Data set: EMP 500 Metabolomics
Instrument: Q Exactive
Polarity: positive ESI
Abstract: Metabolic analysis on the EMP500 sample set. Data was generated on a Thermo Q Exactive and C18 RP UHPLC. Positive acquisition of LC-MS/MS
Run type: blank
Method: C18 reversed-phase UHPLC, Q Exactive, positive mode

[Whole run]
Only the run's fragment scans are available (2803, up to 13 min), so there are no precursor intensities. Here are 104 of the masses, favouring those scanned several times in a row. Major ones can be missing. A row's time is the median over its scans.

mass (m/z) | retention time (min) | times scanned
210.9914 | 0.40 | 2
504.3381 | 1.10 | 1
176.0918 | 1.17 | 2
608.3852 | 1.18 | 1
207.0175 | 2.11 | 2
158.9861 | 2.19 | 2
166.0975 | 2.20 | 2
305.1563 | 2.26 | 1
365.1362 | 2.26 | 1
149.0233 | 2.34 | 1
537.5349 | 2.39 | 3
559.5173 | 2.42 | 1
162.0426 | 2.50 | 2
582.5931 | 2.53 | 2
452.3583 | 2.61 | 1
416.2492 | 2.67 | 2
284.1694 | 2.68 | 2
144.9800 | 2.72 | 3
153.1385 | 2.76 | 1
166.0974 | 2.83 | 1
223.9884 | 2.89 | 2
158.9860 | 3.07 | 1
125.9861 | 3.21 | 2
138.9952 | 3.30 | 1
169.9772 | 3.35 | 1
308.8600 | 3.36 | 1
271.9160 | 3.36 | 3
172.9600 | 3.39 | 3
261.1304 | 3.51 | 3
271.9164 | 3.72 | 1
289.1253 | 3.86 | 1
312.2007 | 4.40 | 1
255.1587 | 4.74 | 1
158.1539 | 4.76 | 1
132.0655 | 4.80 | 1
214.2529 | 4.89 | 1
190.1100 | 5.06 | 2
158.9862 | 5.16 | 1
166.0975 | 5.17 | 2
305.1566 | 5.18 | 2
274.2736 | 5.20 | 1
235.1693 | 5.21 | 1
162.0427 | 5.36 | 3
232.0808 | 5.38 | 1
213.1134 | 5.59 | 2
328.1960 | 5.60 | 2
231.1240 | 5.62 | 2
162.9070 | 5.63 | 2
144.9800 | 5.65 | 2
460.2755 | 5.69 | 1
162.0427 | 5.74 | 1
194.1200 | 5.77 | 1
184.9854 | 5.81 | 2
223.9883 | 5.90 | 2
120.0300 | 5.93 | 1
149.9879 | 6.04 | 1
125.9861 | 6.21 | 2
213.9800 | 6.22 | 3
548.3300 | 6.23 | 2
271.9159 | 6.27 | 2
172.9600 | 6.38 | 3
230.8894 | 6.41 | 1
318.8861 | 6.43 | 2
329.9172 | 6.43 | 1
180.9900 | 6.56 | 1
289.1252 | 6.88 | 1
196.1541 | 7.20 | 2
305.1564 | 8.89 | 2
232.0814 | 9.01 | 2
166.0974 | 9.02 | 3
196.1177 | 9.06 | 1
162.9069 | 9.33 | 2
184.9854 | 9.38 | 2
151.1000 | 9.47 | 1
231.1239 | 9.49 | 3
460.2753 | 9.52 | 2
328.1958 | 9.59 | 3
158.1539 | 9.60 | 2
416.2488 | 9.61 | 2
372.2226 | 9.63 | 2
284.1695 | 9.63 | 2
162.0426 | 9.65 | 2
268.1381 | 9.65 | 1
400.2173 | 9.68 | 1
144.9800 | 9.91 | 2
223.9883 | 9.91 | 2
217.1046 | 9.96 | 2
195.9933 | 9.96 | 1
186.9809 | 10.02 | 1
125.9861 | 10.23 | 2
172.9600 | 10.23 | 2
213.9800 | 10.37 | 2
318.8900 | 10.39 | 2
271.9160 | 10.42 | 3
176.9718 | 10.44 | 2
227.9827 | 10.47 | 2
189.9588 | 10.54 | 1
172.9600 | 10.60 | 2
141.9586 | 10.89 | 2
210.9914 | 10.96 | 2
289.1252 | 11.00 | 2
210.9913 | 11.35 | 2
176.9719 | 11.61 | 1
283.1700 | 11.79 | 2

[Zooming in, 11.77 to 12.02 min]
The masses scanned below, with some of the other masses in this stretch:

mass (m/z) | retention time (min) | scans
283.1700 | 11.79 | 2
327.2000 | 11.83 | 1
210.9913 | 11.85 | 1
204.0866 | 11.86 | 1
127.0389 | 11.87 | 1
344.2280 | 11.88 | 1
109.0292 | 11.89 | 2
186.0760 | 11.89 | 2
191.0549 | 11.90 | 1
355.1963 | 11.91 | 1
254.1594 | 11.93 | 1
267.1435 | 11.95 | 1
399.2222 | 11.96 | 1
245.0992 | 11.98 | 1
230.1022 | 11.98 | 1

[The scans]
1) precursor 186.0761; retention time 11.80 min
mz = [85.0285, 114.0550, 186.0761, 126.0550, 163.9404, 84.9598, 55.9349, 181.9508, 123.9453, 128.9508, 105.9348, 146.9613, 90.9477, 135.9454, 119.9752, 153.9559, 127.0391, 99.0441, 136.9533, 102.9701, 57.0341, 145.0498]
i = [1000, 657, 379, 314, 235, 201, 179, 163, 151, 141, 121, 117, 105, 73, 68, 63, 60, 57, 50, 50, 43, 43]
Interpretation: Ion formula C8H12NO4+; adduct and structure open. Confidence 0.99.
Peaks: 186.0761 = C8H12NO4+ (precursor) | 145.0498 = C6H9O4+ (loss of C2H3N) | 127.0391 = C6H7O3+ (loss of C2H5NO) | 126.0550 = C6H8NO2+ (loss of C2H4O2) | 114.0550 = C5H8NO2+ (loss of C3H4O2) | 99.0441 = C5H7O2+ (loss of C3H5NO2) | 85.0285 = C4H5O2+ | 57.0341 = C3H5O+

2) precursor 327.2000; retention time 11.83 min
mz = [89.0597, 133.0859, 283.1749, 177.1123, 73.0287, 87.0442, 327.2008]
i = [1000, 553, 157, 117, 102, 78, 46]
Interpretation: C14H30O8, seen as [M+H]+; assigned to heptaethylene glycol, OCCOCCOCCOCCOCCOCCOCCO. Confidence 0.99.
Ranked candidates for C14H30O8 [M+H]+: heptaethylene glycol, OCCOCCOCCOCCOCCOCCOCCO, p=0.99 | not listed, p=0.01
Peaks: 327.2008 = C14H31O8+ (precursor) | 283.1749 = C12H27O7+ (loss of C2H4O) | 177.1123 = C8H17O4+ (*CCOCCOCCOCCO) | 89.0597 = C4H9O2+ (*CCOCCO) | 87.0442 = C4H7O2+ | 73.0287 = C3H5O2+

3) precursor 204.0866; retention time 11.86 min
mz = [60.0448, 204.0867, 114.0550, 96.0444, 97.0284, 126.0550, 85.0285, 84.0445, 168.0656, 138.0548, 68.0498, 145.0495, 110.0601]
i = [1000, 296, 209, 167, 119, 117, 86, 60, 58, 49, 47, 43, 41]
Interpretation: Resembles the [M+H-H2O]+ spectrum of Kanosamine (NC(C(O)C=O)C(O)C(O)CO, m/z 162.0761); the precursor differs by +C2H2O. 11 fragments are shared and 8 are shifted. That gives C8H14NO5+. The scaffold is a hypothesis.
Peaks: 204.0867 = C8H14NO5+ (precursor) | 168.0656 = C8H10NO3+ (loss of 2 H2O) | 145.0495 = C6H9O4+ (loss of C2H5NO) | 138.0548 = C7H8NO2+ | 126.0550 = C6H8NO2+ (loss of C2H6O3) | 114.0550 = C5H8NO2+ (loss of C3H6O3) | 110.0601 = C6H8NO+ (loss of C2H6O4) | 97.0284 = C5H5O2+ | 96.0444 = C5H6NO+ | 85.0285 = C4H5O2+ | 84.0445 = C4H6NO+ | 68.0498 = C4H6N+ | 60.0448 = C2H6NO+

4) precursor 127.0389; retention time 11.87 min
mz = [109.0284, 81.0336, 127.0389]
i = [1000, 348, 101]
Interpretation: Ion formula C6H7O3+; adduct and structure open. Confidence 1.00.
Peaks: 127.0389 = C6H7O3+ (precursor) | 109.0284 = C6H5O2+ (loss of H2O) | 81.0336 = C5H5O+ (loss of CH2O2)

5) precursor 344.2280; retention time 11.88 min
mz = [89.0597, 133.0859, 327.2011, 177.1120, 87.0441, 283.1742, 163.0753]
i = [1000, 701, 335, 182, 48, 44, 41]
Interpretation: C14H30O8, seen as [M+NH4]+; assigned to heptaethylene glycol, OCCOCCOCCOCCOCCOCCOCCO. Confidence 0.96. Class: Organooxygen compounds.
Ranked candidates for C14H30O8 [M+NH4]+: heptaethylene glycol, OCCOCCOCCOCCOCCOCCOCCO, p=0.96 | not listed, p=0.04
Peaks: 327.2011 = C14H31O8+ (loss of NH3) | 283.1742 = C12H27O7+ (*OCCOCCOCCOCCOCCOCCO) | 177.1120 = C8H17O4+ (*CCOCCOCCOCCO) | 163.0753 = C10H11O2+ | 89.0597 = C4H9O2+ (*CCOCCO) | 87.0441 = C4H7O2+

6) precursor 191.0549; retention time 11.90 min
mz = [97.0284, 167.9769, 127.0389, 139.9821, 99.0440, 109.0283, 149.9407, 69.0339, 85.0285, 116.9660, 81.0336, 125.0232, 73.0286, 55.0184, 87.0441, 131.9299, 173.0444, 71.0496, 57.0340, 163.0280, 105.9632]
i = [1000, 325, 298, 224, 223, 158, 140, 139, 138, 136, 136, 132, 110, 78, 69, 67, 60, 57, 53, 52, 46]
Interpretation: Ion formula C7H11O6+; adduct and structure open. Confidence 0.99.
Peaks: 173.0444 = C7H9O5+ (loss of H2O) | 127.0389 = C6H7O3+ (loss of CH2O2 + H2O) | 125.0232 = C6H5O3+ | 109.0283 = C6H5O2+ | 99.0440 = C5H7O2+ (loss of C2H4O4) | 97.0284 = C5H5O2+ (loss of C2H6O4) | 87.0441 = C4H7O2+ | 85.0285 = C4H5O2+ | 81.0336 = C5H5O+ | 73.0286 = C3H5O2+ | 71.0496 = C4H7O+ | 69.0339 = C4H5O+ | 57.0340 = C3H5O+ | 55.0184 = C3H3O+

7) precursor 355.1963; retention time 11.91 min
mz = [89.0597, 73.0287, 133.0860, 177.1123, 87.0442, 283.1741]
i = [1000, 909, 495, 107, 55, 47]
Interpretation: C15H31O9+; most likely C15H30O9 as [M+H]+. No structure assigned. Confidence 0.98.
Ranked candidates for C15H30O9 [M+H]+: O=COCCOCCOCCOCCOCCOCCOCCO (in silico), p=0.22 | not listed, p=0.78
Peaks: 283.1741 = C12H27O7+ (loss of C3H4O2) | 177.1123 = C8H17O4+ | 89.0597 = C4H9O2+ | 87.0442 = C4H7O2+ | 73.0287 = C3H5O2+

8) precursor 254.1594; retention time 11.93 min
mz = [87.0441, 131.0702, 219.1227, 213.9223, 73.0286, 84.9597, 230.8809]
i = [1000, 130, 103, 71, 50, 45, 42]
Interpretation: C10H24NO6+; most likely C10H20O6 as [M+NH4]+. No structure assigned. Confidence 0.97.
Peaks: 219.1227 = C10H19O5+ (loss of H2O + NH3) | 131.0702 = C6H11O3+ | 87.0441 = C4H7O2+ | 73.0286 = C3H5O2+

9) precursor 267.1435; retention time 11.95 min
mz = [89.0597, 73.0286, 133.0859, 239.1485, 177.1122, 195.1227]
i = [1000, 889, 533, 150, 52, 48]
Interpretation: C11H23O7+; most likely C11H22O7 as [M+H]+. No structure assigned. Confidence 0.99. Class: Carboxylic acids and derivatives.
Ranked candidates for C11H22O7 [M+H]+: O=COCCOCCOCCOCCOCCO (in silico), p=0.22 | not listed, p=0.78
Peaks: 239.1485 = C10H23O6+ (loss of CO) | 195.1227 = C8H19O5+ (loss of C3H4O2) | 177.1122 = C8H17O4+ (loss of C3H6O3) | 89.0597 = C4H9O2+ | 73.0286 = C3H5O2+

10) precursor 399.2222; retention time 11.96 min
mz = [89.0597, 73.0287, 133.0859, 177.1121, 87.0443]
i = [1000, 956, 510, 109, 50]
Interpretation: C17H35O10+; most likely C17H34O10 as [M+H]+. No structure assigned. Confidence 0.93.
Ranked candidates for C17H34O10 [M+H]+: O=COCCOCCOCCOCCOCCOCCOCCOCCO (in silico), p=0.17 | O=C(O)CCOCCOCCOCCOCCOCCOCCOCCO, p=0.15 | not listed, p=0.68
Peaks: 177.1121 = C8H17O4+ | 89.0597 = C4H9O2+ | 87.0443 = C4H7O2+ | 73.0287 = C3H5O2+

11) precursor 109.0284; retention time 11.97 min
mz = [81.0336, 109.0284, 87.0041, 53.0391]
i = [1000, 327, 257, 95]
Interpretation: Ion formula C6H5O2+; adduct and structure open. Confidence 1.00.
Ranked candidates: 1,4-benzoquinone, O=C1C=CC(=O)C=C1 as [M+H]+, p=0.27 | 5-Hydroxymethyl-2-furancarboxaldehyde, O=Cc1ccc(CO)o1 as [M+H-H2O]+, p=0.10 | 1,2-Benzoquinone, O=C1C=CC=CC1=O as [M+H]+, p=0.06 | not listed, p=0.57
Peaks: 109.0284 = C6H5O2+ (precursor) | 81.0336 = C5H5O+ (loss of CO) | 53.0391 = C4H5+ (loss of C2O2)

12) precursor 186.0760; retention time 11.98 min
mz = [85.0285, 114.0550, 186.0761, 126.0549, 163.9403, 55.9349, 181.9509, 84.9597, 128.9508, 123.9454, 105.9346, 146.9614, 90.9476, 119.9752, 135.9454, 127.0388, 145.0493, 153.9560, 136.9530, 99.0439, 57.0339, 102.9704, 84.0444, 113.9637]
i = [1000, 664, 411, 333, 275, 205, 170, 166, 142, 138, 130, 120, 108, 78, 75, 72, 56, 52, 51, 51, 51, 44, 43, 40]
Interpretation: Ion formula C8H12NO4+; adduct and structure open. Confidence 0.99.
Peaks: 186.0761 = C8H12NO4+ (precursor) | 145.0493 = C6H9O4+ (loss of C2H3N) | 127.0388 = C6H7O3+ (loss of C2H5NO) | 126.0549 = C6H8NO2+ (loss of C2H4O2) | 114.0550 = C5H8NO2+ (loss of C3H4O2) | 99.0439 = C5H7O2+ (loss of C3H5NO2) | 85.0285 = C4H5O2+ | 84.0444 = C4H6NO+ | 57.0339 = C3H5O+

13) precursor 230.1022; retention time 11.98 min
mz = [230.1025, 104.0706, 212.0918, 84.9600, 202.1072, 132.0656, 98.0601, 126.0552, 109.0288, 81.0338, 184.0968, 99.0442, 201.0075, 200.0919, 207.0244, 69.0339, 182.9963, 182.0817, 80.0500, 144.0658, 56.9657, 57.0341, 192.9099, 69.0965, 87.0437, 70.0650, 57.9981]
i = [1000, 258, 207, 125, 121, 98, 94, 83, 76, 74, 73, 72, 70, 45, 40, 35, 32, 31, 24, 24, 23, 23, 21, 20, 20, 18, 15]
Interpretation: Ion formula C10H16NO5+; adduct and structure open. Confidence 0.99.
Peaks: 230.1025 = C10H16NO5+ (precursor) | 212.0918 = C10H14NO4+ (loss of H2O) | 202.1072 = C9H16NO4+ (loss of CO) | 200.0919 = C9H14NO4+ (loss of CH2O) | 184.0968 = C9H14NO3+ (loss of CH2O2) | 182.0817 = C9H12NO3+ (loss of CH4O2) | 144.0658 = C6H10NO3+ (loss of C4H6O2) | 132.0656 = C5H10NO3+ (loss of C5H6O2) | 126.0552 = C6H8NO2+ | 109.0288 = C6H5O2+ | 104.0706 = C4H10NO2+ | 99.0442 = C5H7O2+ | 98.0601 = C5H8NO+ | 87.0437 = C4H7O2+ | 81.0338 = C5H5O+ | 80.0500 = C5H6N+ | 70.0650 = C4H8N+ | 69.0339 = C4H5O+ | 57.0341 = C3H5O+

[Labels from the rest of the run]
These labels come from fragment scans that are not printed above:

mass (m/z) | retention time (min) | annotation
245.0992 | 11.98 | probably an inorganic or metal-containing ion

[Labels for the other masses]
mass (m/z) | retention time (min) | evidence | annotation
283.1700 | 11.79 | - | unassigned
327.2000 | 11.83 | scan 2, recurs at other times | heptaethylene glycol, C14H30O8 [M+H]+, usually a lab contaminant (perhaps background, or a peak's tail)
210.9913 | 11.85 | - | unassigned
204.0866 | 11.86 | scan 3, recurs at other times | C8H14NO5+ (perhaps background, or a peak's tail)
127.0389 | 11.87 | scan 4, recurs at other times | C6H7O3+ (perhaps background, or a peak's tail)
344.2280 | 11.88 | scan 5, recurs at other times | heptaethylene glycol, C14H30O8 [M+NH4]+, usually a lab contaminant (perhaps background, or a peak's tail)
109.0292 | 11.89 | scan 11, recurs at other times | C6H5O2+ (perhaps background, or a peak's tail)
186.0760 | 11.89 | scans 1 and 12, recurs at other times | C8H12NO4+ (perhaps background, or a peak's tail)
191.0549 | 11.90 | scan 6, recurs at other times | C7H11O6+ (perhaps background, or a peak's tail)
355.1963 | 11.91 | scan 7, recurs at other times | probably C15H30O9 [M+H]+ (perhaps background, or a peak's tail)
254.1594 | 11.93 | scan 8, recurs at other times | probably C10H20O6 [M+NH4]+ (perhaps background, or a peak's tail)
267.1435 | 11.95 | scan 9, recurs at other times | probably C11H22O7 [M+H]+ (perhaps background, or a peak's tail)
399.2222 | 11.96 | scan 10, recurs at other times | probably C17H34O10 [M+H]+ (perhaps background, or a peak's tail)
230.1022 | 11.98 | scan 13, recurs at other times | C10H16NO5+ (perhaps background, or a peak's tail)